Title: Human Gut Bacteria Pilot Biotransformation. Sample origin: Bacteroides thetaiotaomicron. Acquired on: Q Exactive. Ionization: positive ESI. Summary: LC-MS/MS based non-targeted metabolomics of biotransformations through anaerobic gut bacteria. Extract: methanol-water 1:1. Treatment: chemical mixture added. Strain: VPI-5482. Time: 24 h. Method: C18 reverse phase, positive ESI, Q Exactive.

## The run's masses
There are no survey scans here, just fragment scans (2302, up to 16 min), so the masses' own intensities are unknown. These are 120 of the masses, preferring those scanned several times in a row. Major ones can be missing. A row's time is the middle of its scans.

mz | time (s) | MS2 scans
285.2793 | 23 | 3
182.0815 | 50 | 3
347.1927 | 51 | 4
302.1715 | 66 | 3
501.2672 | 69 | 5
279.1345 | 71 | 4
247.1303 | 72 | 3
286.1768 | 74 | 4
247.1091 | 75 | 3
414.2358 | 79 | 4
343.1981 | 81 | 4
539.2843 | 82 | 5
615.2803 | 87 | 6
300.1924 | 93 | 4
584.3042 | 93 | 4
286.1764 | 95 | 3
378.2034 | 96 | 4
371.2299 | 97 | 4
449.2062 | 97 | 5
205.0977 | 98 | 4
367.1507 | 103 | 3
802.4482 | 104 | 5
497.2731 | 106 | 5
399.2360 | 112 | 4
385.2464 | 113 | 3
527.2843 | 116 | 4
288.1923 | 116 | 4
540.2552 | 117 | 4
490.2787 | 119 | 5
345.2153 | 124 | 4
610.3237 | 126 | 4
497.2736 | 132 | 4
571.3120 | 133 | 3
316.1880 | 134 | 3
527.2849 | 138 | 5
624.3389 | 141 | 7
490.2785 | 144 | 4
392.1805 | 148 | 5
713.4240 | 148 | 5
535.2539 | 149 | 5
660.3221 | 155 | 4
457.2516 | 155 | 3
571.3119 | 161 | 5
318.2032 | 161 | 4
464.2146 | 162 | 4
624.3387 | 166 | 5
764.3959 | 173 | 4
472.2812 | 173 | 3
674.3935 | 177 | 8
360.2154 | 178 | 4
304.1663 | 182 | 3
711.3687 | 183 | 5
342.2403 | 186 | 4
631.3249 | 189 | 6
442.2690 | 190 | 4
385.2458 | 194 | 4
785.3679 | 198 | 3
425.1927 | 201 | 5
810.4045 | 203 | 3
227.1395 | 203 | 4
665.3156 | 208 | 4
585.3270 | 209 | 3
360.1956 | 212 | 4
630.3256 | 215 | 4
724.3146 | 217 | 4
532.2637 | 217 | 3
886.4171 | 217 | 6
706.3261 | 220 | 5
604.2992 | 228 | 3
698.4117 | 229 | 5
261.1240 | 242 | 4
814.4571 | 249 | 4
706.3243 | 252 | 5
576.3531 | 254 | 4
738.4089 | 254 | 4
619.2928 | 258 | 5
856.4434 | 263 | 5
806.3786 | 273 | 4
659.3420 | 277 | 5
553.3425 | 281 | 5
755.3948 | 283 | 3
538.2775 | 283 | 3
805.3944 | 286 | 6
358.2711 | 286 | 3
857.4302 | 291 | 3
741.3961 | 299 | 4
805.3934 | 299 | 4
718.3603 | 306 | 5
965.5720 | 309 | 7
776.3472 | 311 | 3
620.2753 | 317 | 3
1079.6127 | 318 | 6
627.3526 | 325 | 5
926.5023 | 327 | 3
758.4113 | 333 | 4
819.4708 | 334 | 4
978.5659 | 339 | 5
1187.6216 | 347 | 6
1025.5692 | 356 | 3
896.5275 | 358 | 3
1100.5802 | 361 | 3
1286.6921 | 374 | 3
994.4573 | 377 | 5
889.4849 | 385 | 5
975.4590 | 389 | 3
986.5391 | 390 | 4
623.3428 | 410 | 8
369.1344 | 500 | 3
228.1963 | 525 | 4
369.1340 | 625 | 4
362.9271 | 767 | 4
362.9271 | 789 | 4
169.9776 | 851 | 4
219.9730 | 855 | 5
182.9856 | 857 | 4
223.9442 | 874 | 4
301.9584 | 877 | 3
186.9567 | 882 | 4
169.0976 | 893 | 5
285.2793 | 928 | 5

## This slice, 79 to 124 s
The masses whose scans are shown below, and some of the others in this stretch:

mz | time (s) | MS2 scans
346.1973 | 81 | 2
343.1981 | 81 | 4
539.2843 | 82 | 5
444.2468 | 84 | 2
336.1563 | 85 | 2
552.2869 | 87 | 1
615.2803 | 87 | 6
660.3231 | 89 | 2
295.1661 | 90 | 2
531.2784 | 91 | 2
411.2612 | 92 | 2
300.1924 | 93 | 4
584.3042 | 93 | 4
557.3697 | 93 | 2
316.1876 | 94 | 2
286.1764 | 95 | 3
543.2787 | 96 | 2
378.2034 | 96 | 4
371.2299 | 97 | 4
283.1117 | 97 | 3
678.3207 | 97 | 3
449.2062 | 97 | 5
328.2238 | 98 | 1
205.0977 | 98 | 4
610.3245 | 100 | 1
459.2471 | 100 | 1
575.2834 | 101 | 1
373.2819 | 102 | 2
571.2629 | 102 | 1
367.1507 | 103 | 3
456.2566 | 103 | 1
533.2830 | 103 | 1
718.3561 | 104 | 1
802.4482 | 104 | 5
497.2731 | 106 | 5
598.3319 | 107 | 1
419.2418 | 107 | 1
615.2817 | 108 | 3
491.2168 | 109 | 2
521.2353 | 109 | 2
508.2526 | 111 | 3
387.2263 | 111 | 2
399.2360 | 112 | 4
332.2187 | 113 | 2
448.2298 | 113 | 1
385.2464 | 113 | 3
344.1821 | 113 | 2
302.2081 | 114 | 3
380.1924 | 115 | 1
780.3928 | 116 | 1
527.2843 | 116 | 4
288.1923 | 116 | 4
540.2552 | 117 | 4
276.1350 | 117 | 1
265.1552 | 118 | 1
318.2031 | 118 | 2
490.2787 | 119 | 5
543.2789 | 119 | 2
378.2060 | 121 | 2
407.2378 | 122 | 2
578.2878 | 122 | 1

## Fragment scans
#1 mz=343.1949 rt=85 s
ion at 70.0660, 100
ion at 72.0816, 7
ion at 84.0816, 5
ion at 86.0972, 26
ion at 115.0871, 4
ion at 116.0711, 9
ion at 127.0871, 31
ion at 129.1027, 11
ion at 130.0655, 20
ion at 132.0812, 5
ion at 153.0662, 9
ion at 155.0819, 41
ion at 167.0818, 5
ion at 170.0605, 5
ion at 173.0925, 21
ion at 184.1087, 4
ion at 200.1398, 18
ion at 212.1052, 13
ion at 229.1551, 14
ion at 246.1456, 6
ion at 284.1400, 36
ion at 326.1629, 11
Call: By mass alone: 173.0925 C7H13N2O3+, 130.0655 C9H8N+, 129.1027 C6H13N2O+, 127.0871 C6H11N2O+, 116.0711 C5H10NO2+, 86.0972 C5H12N+, 72.0816 C4H10N+, 70.0660 C4H8N+. No confident formula. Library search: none.

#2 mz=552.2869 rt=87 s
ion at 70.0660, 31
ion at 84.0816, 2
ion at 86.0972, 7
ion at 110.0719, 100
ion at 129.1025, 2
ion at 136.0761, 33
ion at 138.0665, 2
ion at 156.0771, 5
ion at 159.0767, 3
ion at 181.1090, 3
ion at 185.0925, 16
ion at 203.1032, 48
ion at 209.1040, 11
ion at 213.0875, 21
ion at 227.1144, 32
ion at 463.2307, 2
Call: By mass alone: 136.0761 C8H10NO+, 110.0719 C5H8N3+, 86.0972 C5H12N+, 70.0660 C4H8N+. No confident formula. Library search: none.

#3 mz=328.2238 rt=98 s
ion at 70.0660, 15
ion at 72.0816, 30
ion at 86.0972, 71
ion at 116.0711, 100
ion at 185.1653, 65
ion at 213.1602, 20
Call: Likely formula C16H29N3O4 ([M+H]+, ion C16H30N3O4+). Likely class: Carboxylic acids and derivatives.
Chance of each structure for C16H29N3O4 [M+H]+:
- 0.10 Ile-Val-Pro, CCC(C)C(N)C(=O)NC(C(=O)N1CCCC1C(=O)O)C(C)C
- 0.08 Val-Ile-Pro, CCC(C)C(NC(=O)C(N)C(C)C)C(=O)N1CCCC1C(=O)O
- 0.06 Leu-Val-Pro, CC(C)CC(N)C(=O)NC(C(=O)N1CCCC1C(=O)O)C(C)C
- 0.04 Val-Leu-Pro, CC(C)CC(NC(=O)C(N)C(C)C)C(=O)N1CCCC1C(=O)O
- 0.72 none of these
Peak formulas, by exact mass:
- 70.0660 = C4H8N+
- 72.0816 = C4H10N+
- 86.0972 = C5H12N+
- 116.0711 = C5H10NO2+
- 185.1653 = C10H21N2O+ (C6H9NO3 lost)
- 213.1602 = C11H21N2O2+ (C5H9NO2 lost)

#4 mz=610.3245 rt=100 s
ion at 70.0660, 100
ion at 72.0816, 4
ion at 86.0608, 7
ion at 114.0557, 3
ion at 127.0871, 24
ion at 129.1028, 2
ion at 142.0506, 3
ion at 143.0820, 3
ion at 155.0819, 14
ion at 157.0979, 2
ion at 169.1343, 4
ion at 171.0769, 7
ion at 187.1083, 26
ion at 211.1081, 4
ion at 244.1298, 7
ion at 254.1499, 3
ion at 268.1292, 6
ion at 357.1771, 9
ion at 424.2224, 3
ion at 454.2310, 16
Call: Best ion formula, uncertain: C27H44N7O9+. Likely class: Polypeptides.
Peak formulas, by exact mass:
- 70.0660 = C4H8N+
- 72.0816 = C4H10N+
- 86.0608 = C4H8NO+
- 127.0871 = C6H11N2O+
- 155.0819 = C7H11N2O2+
- 169.1343 = C9H17N2O+
- 171.0769 = C7H11N2O3+
- 187.1083 = C8H15N2O3+
- 244.1298 = C10H18N3O4+
- 268.1292 = C12H18N3O4+
- 357.1771 = C15H25N4O6+
- 454.2310 = C20H32N5O7+ (C7H12N2O2 lost)

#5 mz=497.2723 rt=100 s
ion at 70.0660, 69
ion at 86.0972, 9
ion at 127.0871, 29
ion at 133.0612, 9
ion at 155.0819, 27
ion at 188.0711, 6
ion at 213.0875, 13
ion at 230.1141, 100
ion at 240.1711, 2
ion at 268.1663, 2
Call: [M+H]+ of C22H36N6O7; a weak lead is CCC(C)C(NC(=O)C1CCCN1C(=O)CN)C(=O)N1CCCC1C(=O)NC(CC(N)=O)C(=O)O or something close to it. Likely class: Polypeptides.
Chance of each structure for C22H36N6O7 [M+H]+:
- 0.20 CCC(C)C(NC(=O)C1CCCN1C(=O)CN)C(=O)N1CCCC1C(=O)NC(CC(N)=O)C(=O)O
- 0.06 CC(C)CC(NC(=O)C1CCCN1C(=O)CN)C(=O)N1CCCC1C(=O)NC(CC(N)=O)C(=O)O (in silico)
- 0.74 none of these
Peak formulas, by exact mass:
- 70.0660 = C4H8N+
- 86.0972 = C5H12N+
- 127.0871 = C6H11N2O+
- 133.0612 = C4H9N2O3+
- 155.0819 = C7H11N2O2+
- 188.0711 = C11H10NO2+
- 213.0875 = C9H13N2O4+
- 230.1141 = C9H16N3O4+

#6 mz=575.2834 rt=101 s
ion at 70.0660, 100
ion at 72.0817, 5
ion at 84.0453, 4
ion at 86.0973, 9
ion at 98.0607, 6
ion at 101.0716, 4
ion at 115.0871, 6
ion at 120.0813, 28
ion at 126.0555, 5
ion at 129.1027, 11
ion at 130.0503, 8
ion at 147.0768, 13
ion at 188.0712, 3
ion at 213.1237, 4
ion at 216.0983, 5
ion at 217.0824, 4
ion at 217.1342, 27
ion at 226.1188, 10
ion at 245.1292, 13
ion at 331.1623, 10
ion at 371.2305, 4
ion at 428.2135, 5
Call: [M+H]+ of C27H38N6O8; probably NC(=O)CCC(NC(=O)C1CCCN1C(=O)C1CCCN1C(=O)C(N)Cc1ccccc1)C(=O)NC(CO)C(=O)O or a near isomer. Likely class: Polypeptides.
Peak formulas, by exact mass:
- 70.0660 = C4H8N+
- 72.0817 = C4H10N+
- 84.0453 = C4H6NO+
- 86.0973 = C5H12N+
- 98.0607 = C5H8NO+
- 101.0716 = C4H9N2O+
- 115.0871 = C5H11N2O+
- 120.0813 = C8H10N+
- 126.0555 = C6H8NO2+
- 129.1027 = C6H13N2O+
- 130.0503 = C5H8NO3+
- 147.0768 = C5H11N2O3+
- 213.1237 = C10H17N2O3+
- 216.0983 = C8H14N3O4+
- 217.1342 = C13H17N2O+
- 226.1188 = C10H16N3O3+
- 245.1292 = C14H17N2O2+
- 331.1623 = C13H23N4O6+
- 371.2305 = C17H31N4O5+

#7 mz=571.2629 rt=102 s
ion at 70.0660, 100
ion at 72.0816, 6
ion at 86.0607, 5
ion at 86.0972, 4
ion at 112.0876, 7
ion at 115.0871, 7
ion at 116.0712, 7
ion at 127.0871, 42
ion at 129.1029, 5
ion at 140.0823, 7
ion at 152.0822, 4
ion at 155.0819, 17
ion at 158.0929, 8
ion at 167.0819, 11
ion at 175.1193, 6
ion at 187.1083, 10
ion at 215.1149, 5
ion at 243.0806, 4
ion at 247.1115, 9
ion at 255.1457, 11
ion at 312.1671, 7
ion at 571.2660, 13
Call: By mass alone: 158.0929 C6H12N3O2+, 155.0819 C7H11N2O2+, 140.0823 C6H10N3O+, 127.0871 C6H11N2O+, 116.0712 C5H10NO2+, 115.0871 C5H11N2O+, 72.0816 C4H10N+, 70.0660 C4H8N+. No confident formula. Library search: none.

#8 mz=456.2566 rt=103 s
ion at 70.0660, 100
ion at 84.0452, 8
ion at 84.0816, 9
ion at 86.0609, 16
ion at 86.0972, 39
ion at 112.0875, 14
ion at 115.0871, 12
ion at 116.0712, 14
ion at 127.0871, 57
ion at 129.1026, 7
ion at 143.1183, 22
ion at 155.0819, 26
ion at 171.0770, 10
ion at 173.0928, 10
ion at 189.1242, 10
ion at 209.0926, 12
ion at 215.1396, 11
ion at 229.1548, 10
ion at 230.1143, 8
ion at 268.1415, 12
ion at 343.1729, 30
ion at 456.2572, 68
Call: By mass alone: 173.0928 C7H13N2O3+, 171.0770 C7H11N2O3+, 155.0819 C7H11N2O2+, 143.1183 C7H15N2O+, 129.1026 C6H13N2O+, 127.0871 C6H11N2O+, 116.0712 C5H10NO2+, 115.0871 C5H11N2O+, 112.0875 C5H10N3+, 86.0972 C5H12N+, 86.0609 C4H8NO+, 84.0816 C5H10N+, 84.0452 C4H6NO+, 70.0660 C4H8N+. No confident formula. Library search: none.

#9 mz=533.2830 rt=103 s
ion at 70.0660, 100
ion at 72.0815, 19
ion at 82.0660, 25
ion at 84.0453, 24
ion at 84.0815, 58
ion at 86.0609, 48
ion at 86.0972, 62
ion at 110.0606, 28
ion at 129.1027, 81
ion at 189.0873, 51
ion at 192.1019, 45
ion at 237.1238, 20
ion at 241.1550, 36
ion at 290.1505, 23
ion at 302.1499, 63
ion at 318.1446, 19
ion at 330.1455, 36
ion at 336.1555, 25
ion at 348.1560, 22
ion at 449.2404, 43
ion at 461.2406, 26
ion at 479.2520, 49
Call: Neutral losses: 3 H2O to 479.2520. By mass alone: 129.1027 C6H13N2O+, 110.0606 C6H8NO+, 86.0972 C5H12N+, 86.0609 C4H8NO+, 84.0815 C5H10N+, 84.0453 C4H6NO+, 82.0660 C5H8N+, 72.0815 C4H10N+, 70.0660 C4H8N+. No confident formula. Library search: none.

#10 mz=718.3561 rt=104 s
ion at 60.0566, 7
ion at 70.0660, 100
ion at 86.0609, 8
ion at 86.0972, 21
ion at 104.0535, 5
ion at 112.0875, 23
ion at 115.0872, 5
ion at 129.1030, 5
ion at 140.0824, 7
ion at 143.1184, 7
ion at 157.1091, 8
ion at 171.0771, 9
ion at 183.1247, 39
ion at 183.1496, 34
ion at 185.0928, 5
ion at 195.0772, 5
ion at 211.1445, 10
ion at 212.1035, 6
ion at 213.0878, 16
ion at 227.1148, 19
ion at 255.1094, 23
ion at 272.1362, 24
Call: Best ion formula, uncertain: C29H52N9O10S+.
Peak formulas, by exact mass:
- 70.0660 = C4H8N+
- 86.0609 = C4H8NO+
- 86.0972 = C5H12N+
- 104.0535 = C4H10NS+
- 112.0875 = C5H10N3+
- 115.0872 = C5H11N2O+
- 129.1030 = C6H13N2O+
- 140.0824 = C6H10N3O+
- 143.1184 = C7H15N2O+
- 157.1091 = C6H13N4O+
- 171.0771 = C7H11N2O3+
- 183.1247 = C8H15N4O+
- 183.1496 = C10H19N2O+
- 211.1445 = C11H19N2O2+
- 227.1148 = C9H15N4O3+

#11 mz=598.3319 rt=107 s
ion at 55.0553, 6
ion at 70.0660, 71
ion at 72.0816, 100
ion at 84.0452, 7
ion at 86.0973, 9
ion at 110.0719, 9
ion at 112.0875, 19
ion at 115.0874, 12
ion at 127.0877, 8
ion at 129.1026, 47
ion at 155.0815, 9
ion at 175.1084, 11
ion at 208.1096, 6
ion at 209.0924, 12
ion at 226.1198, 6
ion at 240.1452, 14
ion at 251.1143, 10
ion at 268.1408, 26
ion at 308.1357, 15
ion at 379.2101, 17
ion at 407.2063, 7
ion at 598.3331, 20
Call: Likely formula C25H43N9O8 ([M+H]+, ion C25H44N9O8+).
Chance of each structure for C25H43N9O8 [M+H]+:
- 0.12 CC(C)C(NC(=O)CNC(=O)C(CCCNC(=N)N)NC(=O)C1CCC(=O)N1)C(=O)NC(C(=O)NCC(=O)O)C(C)C (in silico)
- 0.88 none of these
Peak formulas, by exact mass:
- 55.0553 = C4H7+
- 70.0660 = C4H8N+
- 72.0816 = C4H10N+
- 84.0452 = C4H6NO+
- 86.0973 = C5H12N+
- 110.0719 = C5H8N3+
- 112.0875 = C5H10N3+
- 115.0874 = C5H11N2O+
- 127.0877 = C6H11N2O+
- 129.1026 = C6H13N2O+
- 155.0815 = C7H11N2O2+
- 175.1084 = C7H15N2O3+
- 208.1096 = C10H14N3O2+
- 209.0924 = C10H13N2O3+
- 226.1198 = C10H16N3O3+
- 240.1452 = C9H22NO6+
- 598.3331 = C25H44N9O8+ precursor

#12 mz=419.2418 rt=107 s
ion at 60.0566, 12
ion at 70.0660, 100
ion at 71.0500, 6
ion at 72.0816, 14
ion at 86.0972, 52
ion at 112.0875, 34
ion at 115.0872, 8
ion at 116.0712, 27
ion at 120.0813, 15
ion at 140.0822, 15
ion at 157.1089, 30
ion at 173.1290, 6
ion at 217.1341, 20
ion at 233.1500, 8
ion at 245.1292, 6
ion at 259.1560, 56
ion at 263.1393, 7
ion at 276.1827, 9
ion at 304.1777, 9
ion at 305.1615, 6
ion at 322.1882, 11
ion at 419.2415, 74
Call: [M+H]+ of C20H30N6O4; probably Arg-Phe-Pro, NC(N)=NCCCC(N)C(=O)NC(Cc1ccccc1)C(=O)N1CCCC1C(=O)O or a near isomer. Likely class: Carboxylic acids and derivatives.
Peak formulas, by exact mass:
- 70.0660 = C4H8N+
- 71.0500 = C4H7O+
- 72.0816 = C4H10N+
- 86.0972 = C5H12N+
- 112.0875 = C5H10N3+
- 115.0872 = C5H11N2O+
- 116.0712 = C5H10NO2+
- 120.0813 = C8H10N+
- 140.0822 = C6H10N3O+
- 157.1089 = C6H13N4O+
- 173.1290 = C8H17N2O2+
- 217.1341 = C13H17N2O+
- 233.1500 = C10H21N2O4+ (C10H10N4 lost)
- 245.1292 = C14H17N2O2+ (C6H14N4O2 lost)
- 259.1560 = C14H19N4O+ (C6H12N2O3 lost)
- 263.1393 = C14H19N2O3+ (C6H12N4O lost)
- 276.1827 = C14H22N5O+ (C6H9NO3 lost)
- 304.1777 = C15H22N5O2+ (C5H9NO2 lost)
- 305.1615 = C15H21N4O3+ (C5H10N2O lost)
- 322.1882 = C15H24N5O3+ (C5H7NO lost)
- 419.2415 = C20H31N6O4+ precursor

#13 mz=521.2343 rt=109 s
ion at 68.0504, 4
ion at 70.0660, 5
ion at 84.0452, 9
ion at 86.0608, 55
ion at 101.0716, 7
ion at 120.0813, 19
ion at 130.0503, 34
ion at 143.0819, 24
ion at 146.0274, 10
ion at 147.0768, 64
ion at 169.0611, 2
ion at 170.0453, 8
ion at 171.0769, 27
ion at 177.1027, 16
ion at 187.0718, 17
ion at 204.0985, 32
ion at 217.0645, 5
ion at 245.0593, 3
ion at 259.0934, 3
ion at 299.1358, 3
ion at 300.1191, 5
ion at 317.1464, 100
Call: Likely formula C23H32N6O8 ([M+H]+, ion C23H33N6O8+).
Chance of each structure for C23H32N6O8 [M+H]+:
- 0.21 NCC(=O)NC(Cc1ccccc1)C(=O)N1CC(O)CC1C(=O)NCC(=O)NC(CCC(N)=O)C(=O)O (in silico)
- 0.79 none of these
Peak formulas, by exact mass:
- 68.0504 = C4H6N+
- 70.0660 = C4H8N+
- 84.0452 = C4H6NO+
- 86.0608 = C4H8NO+
- 101.0716 = C4H9N2O+
- 120.0813 = C8H10N+
- 130.0503 = C5H8NO3+
- 143.0819 = C6H11N2O2+
- 147.0768 = C5H11N2O3+
- 170.0453 = C7H8NO4+
- 171.0769 = C7H11N2O3+
- 177.1027 = C10H13N2O+
- 187.0718 = C7H11N2O4+
- 204.0985 = C7H14N3O4+
- 300.1191 = C12H18N3O6+
- 317.1464 = C12H21N4O6+

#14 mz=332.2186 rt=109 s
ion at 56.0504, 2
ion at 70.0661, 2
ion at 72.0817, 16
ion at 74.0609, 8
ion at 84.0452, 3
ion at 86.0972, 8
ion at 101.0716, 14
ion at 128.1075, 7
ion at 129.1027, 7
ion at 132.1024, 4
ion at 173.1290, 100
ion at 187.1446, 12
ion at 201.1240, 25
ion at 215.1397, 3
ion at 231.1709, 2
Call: Likely formula C15H29N3O5 ([M+H]+, ion C15H30N3O5+).
Chance of each structure for C15H29N3O5 [M+H]+:
- 0.20 Thr-Val-Leu, CC(C)CC(NC(=O)C(NC(=O)C(N)C(C)O)C(C)C)C(=O)O
- 0.14 Thr-Val-Ile, CCC(C)C(NC(=O)C(NC(=O)C(N)C(C)O)C(C)C)C(=O)O
- 0.66 none of these
Peak formulas, by exact mass:
- 72.0817 = C4H10N+
- 74.0609 = C3H8NO+
- 86.0972 = C5H12N+
- 101.0716 = C4H9N2O+
- 128.1075 = C7H14NO+
- 129.1027 = C6H13N2O+
- 173.1290 = C8H17N2O2+ (C7H13NO3 lost)
- 187.1446 = C9H19N2O2+ (C6H11NO3 lost)
- 201.1240 = C9H17N2O3+ (C6H13NO2 lost)

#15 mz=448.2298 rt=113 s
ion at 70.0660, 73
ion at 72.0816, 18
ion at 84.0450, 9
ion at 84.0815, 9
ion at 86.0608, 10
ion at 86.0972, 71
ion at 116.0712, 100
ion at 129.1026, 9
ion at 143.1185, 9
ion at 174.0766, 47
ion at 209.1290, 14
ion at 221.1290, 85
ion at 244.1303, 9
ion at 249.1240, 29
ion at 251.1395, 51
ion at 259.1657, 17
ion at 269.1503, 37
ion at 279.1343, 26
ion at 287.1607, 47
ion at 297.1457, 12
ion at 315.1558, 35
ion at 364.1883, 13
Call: Best ion formula, uncertain: C19H34N3O9+. A better scan would help confirm this.
Peak formulas, by exact mass:
- 70.0660 = C4H8N+
- 72.0816 = C4H10N+
- 84.0450 = C4H6NO+
- 84.0815 = C5H10N+
- 86.0608 = C4H8NO+
- 86.0972 = C5H12N+
- 116.0712 = C5H10NO2+
- 129.1026 = C6H13N2O+
- 143.1185 = C7H15N2O+
- 174.0766 = C7H12NO4+
- 209.1290 = C11H17N2O2+
- 221.1290 = C12H17N2O2+
- 244.1303 = C10H18N3O4+
- 251.1395 = C13H19N2O3+ (C6H15NO6 lost)
- 259.1657 = C12H23N2O4+ (C7H11NO5 lost)
- 269.1503 = C13H21N2O4+ (C6H13NO5 lost)
- 287.1607 = C13H23N2O5+ (C6H11NO4 lost)
- 297.1457 = C14H21N2O5+ (C5H13NO4 lost)
- 315.1558 = C14H23N2O6+ (C5H11NO3 lost)
- 364.1883 = C18H26N3O5+

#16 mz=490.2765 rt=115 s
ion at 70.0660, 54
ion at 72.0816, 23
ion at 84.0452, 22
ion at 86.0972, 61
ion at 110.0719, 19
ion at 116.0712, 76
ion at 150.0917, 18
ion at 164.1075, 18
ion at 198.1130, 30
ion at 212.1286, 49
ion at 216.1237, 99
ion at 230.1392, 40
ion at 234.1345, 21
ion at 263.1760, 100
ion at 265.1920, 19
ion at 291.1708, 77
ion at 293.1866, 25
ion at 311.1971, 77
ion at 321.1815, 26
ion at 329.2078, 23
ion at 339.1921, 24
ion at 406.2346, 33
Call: Likely formula C22H39N3O9 ([M+H]+, ion C22H40N3O9+). A better scan would help confirm this.
Peak formulas, by exact mass:
- 70.0660 = C4H8N+
- 72.0816 = C4H10N+
- 84.0452 = C4H6NO+
- 86.0972 = C5H12N+
- 110.0719 = C5H8N3+
- 116.0712 = C5H10NO2+
- 150.0917 = C9H12NO+
- 164.1075 = C10H14NO+
- 198.1130 = C10H16NO3+
- 212.1286 = C11H18NO3+
- 216.1237 = C10H18NO4+
- 230.1392 = C11H20NO4+
- 234.1345 = C10H20NO5+
- 263.1760 = C15H23N2O2+
- 265.1920 = C15H25N2O2+
- 293.1866 = C16H25N2O3+ (C6H15NO6 lost)
- 311.1971 = C16H27N2O4+ (C6H13NO5 lost)
- 329.2078 = C16H29N2O5+ (C6H11NO4 lost)
- 339.1921 = C17H27N2O5+ (C5H13NO4 lost)
- 406.2346 = C21H32N3O5+

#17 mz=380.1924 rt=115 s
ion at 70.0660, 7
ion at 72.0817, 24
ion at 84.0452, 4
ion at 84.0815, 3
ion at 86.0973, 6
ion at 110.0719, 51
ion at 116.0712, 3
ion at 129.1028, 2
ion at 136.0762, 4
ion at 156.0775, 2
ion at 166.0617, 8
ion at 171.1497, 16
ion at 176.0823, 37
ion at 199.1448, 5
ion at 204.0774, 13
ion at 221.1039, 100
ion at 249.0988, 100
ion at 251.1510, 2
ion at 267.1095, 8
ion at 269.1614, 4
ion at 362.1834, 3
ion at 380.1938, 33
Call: Likely formula C17H25N5O5 ([M+H]+, ion C17H26N5O5+).
Peak formulas, by exact mass:
- 70.0660 = C4H8N+
- 72.0817 = C4H10N+
- 84.0452 = C4H6NO+
- 86.0973 = C5H12N+
- 110.0719 = C5H8N3+
- 166.0617 = C7H8N3O2+
- 171.1497 = C9H19N2O+
- 176.0823 = C9H10N3O+
- 199.1448 = C10H19N2O2+ (C7H7N3O3 lost)
- 204.0774 = C10H10N3O2+ (C7H16N2O3 lost)
- 221.1039 = C10H13N4O2+ (C7H13NO3 lost)
- 249.0988 = C11H13N4O3+ (C6H13NO2 lost)
- 267.1095 = C11H15N4O4+ (C6H11NO lost)
- 269.1614 = C12H21N4O3+ (C5H5NO2 lost)
- 380.1938 = C17H26N5O5+ precursor

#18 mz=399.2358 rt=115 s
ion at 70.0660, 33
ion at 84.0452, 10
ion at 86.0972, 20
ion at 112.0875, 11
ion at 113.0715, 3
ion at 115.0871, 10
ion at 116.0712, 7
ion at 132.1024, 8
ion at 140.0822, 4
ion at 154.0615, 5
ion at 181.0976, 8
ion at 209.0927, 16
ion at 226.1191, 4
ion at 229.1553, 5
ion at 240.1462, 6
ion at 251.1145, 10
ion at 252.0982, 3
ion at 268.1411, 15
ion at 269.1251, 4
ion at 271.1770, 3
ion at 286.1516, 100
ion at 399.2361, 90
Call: Likely magnesium adduct ion: MgC18H35N2O6+.

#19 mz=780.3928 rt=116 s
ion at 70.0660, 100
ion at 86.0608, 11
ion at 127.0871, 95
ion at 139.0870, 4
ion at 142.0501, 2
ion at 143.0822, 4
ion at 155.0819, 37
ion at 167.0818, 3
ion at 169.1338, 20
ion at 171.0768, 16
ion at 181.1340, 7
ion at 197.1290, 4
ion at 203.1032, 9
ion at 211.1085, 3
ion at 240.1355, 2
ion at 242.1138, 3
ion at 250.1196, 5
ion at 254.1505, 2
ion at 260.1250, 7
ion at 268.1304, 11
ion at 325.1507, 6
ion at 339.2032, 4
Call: Best ion formula, uncertain: C34H54N9O12+. Likely class: Polypeptides.
Peak formulas, by exact mass:
- 70.0660 = C4H8N+
- 86.0608 = C4H8NO+
- 127.0871 = C6H11N2O+
- 143.0822 = C6H11N2O2+
- 155.0819 = C7H11N2O2+
- 169.1338 = C9H17N2O+
- 171.0768 = C7H11N2O3+
- 181.1340 = C10H17N2O+
- 197.1290 = C10H17N2O2+
- 203.1032 = C8H15N2O4+
- 250.1196 = C12H16N3O3+
- 260.1250 = C10H18N3O5+

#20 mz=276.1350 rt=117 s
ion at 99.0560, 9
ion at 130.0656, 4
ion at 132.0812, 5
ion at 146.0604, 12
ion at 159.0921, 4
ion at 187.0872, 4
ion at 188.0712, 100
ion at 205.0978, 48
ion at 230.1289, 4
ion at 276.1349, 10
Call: [M+H]+ of C14H17N3O3; probably Alanyl-tryptophan, CC(N)C(=O)NC(Cc1c[nH]c2ccccc12)C(=O)O or a near isomer. Likely class: Carboxylic acids and derivatives.
Peak formulas, by exact mass:
- 99.0560 = C4H7N2O+ (C10H11NO2 lost)
- 130.0656 = C9H8N+ (C5H10N2O3 lost)
- 132.0812 = C9H10N+ (C5H8N2O3 lost)
- 146.0604 = C9H8NO+ (C5H10N2O2 lost)
- 188.0712 = C11H10NO2+ (C3H8N2O lost)
- 205.0978 = C11H13N2O2+ (C3H5NO lost)
- 230.1289 = C13H16N3O+ (CH2O2 lost)
- 276.1349 = C14H18N3O3+ precursor

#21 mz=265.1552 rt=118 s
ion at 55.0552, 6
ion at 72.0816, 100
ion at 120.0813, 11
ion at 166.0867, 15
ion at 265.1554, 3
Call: [M+H]+ of C14H20N2O3; probably Valylphenylalanine, CC(C)C(N)C(=O)NC(Cc1ccccc1)C(=O)O or a near isomer. Likely class: Carboxylic acids and derivatives.
Peak formulas, by exact mass:
- 55.0552 = C4H7+
- 72.0816 = C4H10N+ (C10H11NO3 lost)
- 120.0813 = C8H10N+ (C6H11NO3 lost)
- 166.0867 = C9H12NO2+ (C5H9NO lost)
- 265.1554 = C14H21N2O3+ precursor

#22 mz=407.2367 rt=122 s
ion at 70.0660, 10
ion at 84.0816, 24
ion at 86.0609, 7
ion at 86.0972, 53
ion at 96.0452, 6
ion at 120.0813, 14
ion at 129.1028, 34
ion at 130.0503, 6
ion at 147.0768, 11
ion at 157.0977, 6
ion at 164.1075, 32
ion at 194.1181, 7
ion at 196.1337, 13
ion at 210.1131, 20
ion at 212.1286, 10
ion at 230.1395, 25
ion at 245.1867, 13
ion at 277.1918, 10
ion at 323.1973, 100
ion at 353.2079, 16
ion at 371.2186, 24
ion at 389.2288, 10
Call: By mass alone: 164.1075 C10H14NO+, 157.0977 C7H13N2O2+, 147.0768 C5H11N2O3+, 130.0503 C5H8NO3+, 129.1028 C6H13N2O+, 120.0813 C8H10N+, 96.0452 C5H6NO+, 86.0972 C5H12N+, 86.0609 C4H8NO+, 84.0816 C5H10N+, 70.0660 C4H8N+. No confident formula. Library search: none.

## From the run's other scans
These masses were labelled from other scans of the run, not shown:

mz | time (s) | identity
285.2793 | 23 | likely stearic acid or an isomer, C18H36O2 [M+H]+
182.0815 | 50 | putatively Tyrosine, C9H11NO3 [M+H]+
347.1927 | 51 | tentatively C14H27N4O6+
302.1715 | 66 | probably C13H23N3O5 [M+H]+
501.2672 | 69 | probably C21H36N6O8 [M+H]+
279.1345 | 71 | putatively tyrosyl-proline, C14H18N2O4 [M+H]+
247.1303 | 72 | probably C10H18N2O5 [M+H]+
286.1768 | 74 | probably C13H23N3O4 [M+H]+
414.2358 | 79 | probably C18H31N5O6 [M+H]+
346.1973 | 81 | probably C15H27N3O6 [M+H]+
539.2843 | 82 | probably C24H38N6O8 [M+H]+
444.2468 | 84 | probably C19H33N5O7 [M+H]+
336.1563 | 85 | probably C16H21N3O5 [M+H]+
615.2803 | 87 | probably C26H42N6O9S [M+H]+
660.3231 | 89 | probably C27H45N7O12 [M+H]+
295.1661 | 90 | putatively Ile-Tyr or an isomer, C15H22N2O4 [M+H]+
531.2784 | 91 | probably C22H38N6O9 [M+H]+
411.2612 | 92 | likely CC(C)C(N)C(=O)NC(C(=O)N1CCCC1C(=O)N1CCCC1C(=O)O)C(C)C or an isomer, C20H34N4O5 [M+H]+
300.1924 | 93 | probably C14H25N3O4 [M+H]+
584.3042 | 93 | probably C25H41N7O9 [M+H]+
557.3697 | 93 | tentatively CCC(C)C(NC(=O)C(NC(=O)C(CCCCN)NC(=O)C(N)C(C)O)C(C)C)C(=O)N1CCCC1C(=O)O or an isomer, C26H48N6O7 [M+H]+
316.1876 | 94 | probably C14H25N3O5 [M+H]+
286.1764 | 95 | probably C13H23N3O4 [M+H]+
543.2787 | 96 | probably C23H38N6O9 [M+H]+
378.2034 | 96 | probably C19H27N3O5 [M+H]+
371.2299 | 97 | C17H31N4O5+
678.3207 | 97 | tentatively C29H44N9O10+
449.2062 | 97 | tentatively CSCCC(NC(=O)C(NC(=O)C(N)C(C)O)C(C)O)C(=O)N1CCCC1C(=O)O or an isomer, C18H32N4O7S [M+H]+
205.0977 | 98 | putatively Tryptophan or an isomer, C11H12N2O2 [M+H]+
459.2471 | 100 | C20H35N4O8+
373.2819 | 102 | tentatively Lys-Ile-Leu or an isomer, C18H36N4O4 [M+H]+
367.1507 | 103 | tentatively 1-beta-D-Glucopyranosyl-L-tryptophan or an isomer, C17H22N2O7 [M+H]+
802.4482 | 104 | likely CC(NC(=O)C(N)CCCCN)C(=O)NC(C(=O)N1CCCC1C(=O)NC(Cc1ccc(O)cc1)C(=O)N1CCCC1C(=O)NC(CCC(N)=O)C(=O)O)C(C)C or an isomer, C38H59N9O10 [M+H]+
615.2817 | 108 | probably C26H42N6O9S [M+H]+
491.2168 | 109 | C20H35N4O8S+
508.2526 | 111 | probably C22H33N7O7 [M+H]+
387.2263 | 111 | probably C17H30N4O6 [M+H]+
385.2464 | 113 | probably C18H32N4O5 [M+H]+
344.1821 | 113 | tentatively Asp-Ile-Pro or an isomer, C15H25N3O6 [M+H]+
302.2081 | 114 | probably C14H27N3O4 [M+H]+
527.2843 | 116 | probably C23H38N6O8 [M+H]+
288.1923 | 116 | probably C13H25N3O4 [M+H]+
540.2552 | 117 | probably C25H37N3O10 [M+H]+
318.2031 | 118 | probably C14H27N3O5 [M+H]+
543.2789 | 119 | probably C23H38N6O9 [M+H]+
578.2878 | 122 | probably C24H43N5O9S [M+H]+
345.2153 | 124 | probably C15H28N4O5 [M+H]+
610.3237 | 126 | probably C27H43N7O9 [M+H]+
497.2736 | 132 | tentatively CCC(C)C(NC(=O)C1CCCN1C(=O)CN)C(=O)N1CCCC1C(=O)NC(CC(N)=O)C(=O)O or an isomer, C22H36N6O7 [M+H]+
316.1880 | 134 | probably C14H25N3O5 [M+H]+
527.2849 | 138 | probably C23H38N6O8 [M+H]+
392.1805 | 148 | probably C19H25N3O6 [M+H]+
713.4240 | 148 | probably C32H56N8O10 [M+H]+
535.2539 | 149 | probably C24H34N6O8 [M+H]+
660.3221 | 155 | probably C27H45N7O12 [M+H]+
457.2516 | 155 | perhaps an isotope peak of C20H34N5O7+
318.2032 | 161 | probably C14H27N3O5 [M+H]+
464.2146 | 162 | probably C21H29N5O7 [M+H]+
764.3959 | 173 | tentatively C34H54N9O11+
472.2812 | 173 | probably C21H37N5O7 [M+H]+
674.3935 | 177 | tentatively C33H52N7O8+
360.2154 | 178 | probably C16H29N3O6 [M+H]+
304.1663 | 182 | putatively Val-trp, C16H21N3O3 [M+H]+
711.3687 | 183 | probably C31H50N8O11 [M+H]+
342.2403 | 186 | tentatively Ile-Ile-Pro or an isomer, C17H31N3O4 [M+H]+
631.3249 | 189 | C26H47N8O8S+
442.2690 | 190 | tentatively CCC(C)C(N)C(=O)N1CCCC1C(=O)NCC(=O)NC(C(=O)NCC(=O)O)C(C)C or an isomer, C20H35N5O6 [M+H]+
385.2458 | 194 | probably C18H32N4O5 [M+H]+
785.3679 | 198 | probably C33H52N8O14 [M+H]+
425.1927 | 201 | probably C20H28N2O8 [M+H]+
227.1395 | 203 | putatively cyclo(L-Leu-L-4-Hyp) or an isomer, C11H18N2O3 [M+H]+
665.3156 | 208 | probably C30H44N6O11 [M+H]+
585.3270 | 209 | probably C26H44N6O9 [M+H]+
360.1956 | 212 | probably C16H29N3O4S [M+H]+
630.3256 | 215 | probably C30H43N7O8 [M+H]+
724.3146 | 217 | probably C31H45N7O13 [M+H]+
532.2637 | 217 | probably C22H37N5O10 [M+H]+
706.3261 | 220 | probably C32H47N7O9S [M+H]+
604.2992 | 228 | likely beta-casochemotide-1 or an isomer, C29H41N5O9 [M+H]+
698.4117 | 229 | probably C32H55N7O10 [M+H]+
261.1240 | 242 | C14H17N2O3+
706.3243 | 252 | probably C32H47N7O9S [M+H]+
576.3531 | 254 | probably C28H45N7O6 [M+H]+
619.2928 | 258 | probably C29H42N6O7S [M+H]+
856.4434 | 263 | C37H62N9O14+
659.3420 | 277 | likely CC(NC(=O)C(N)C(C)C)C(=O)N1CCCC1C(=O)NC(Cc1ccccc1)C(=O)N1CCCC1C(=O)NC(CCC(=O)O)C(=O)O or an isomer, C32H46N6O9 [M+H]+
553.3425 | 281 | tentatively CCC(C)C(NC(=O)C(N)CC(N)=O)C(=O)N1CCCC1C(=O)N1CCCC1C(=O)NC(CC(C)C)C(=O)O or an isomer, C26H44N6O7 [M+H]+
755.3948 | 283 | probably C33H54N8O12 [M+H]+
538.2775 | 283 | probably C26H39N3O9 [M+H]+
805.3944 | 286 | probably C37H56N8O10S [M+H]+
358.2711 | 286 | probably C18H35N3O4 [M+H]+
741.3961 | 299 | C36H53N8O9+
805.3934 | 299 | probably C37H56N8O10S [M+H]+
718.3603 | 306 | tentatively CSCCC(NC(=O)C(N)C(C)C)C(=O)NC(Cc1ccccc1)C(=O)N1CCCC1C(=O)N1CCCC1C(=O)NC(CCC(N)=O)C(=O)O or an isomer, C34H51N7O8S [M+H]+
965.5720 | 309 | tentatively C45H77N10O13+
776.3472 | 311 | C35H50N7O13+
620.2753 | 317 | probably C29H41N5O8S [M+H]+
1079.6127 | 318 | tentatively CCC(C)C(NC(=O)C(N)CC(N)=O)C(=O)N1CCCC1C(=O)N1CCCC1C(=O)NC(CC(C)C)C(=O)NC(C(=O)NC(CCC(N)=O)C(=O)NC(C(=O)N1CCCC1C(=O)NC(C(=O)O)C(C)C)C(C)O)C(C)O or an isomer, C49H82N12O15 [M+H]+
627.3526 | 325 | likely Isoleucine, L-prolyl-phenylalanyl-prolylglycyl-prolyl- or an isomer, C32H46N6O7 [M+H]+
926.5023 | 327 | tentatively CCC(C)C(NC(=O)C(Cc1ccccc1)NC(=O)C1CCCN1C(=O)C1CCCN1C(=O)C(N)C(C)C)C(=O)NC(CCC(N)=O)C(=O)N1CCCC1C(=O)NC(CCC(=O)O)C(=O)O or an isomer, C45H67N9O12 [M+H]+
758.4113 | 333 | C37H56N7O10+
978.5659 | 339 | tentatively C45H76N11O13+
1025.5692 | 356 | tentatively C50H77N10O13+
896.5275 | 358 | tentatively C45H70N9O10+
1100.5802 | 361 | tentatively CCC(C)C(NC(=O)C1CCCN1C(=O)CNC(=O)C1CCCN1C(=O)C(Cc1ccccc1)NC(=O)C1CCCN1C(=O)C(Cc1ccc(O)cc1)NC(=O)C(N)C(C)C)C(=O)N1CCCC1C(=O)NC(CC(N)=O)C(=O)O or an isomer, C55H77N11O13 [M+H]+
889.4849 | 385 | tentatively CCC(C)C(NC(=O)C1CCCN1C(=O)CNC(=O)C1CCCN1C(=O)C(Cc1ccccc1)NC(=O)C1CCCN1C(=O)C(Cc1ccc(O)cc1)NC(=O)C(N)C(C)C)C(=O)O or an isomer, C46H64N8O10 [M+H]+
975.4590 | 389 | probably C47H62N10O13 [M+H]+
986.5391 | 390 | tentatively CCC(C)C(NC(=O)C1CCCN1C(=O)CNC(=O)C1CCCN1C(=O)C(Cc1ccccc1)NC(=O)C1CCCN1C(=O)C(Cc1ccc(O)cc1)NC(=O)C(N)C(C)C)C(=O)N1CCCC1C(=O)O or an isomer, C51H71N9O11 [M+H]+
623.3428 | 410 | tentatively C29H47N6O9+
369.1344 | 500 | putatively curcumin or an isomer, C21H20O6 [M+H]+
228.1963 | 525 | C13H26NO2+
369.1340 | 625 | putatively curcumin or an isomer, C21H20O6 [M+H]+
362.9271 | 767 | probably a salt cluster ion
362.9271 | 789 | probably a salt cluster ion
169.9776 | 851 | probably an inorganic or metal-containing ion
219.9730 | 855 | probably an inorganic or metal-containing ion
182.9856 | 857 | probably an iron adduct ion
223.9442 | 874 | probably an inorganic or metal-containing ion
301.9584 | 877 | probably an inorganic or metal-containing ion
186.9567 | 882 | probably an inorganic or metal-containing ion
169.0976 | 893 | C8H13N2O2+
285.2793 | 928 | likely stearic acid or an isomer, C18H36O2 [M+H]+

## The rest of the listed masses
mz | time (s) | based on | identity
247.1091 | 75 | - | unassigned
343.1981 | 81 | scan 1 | unassigned
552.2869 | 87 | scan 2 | unassigned
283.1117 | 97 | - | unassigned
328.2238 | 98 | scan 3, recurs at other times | probably C16H29N3O4 [M+H]+ (perhaps background, or a peak's tail)
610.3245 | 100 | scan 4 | tentatively C27H44N7O9+
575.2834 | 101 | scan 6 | likely NC(=O)CCC(NC(=O)C1CCCN1C(=O)C1CCCN1C(=O)C(N)Cc1ccccc1)C(=O)NC(CO)C(=O)O or an isomer, C27H38N6O8 [M+H]+
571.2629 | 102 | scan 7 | unassigned
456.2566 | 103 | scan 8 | unassigned
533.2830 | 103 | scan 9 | unassigned
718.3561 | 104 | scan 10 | tentatively C29H52N9O10S+
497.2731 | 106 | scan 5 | tentatively CCC(C)C(NC(=O)C1CCCN1C(=O)CN)C(=O)N1CCCC1C(=O)NC(CC(N)=O)C(=O)O or an isomer, C22H36N6O7 [M+H]+
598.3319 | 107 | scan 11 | probably C25H43N9O8 [M+H]+
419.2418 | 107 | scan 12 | likely Arg-Phe-Pro or an isomer, C20H30N6O4 [M+H]+
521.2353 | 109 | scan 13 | probably C23H32N6O8 [M+H]+
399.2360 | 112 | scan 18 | probably a magnesium adduct ion
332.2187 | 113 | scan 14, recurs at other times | probably C15H29N3O5 [M+H]+ (perhaps background, or a peak's tail)
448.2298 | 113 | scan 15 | tentatively C19H34N3O9+
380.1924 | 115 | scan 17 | probably C17H25N5O5 [M+H]+
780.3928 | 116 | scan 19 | tentatively C34H54N9O12+
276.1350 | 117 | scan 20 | likely Alanyl-tryptophan or an isomer, C14H17N3O3 [M+H]+
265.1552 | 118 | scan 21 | likely Valylphenylalanine or an isomer, C14H20N2O3 [M+H]+
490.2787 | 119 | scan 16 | probably C22H39N3O9 [M+H]+
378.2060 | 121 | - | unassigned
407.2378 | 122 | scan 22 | unassigned
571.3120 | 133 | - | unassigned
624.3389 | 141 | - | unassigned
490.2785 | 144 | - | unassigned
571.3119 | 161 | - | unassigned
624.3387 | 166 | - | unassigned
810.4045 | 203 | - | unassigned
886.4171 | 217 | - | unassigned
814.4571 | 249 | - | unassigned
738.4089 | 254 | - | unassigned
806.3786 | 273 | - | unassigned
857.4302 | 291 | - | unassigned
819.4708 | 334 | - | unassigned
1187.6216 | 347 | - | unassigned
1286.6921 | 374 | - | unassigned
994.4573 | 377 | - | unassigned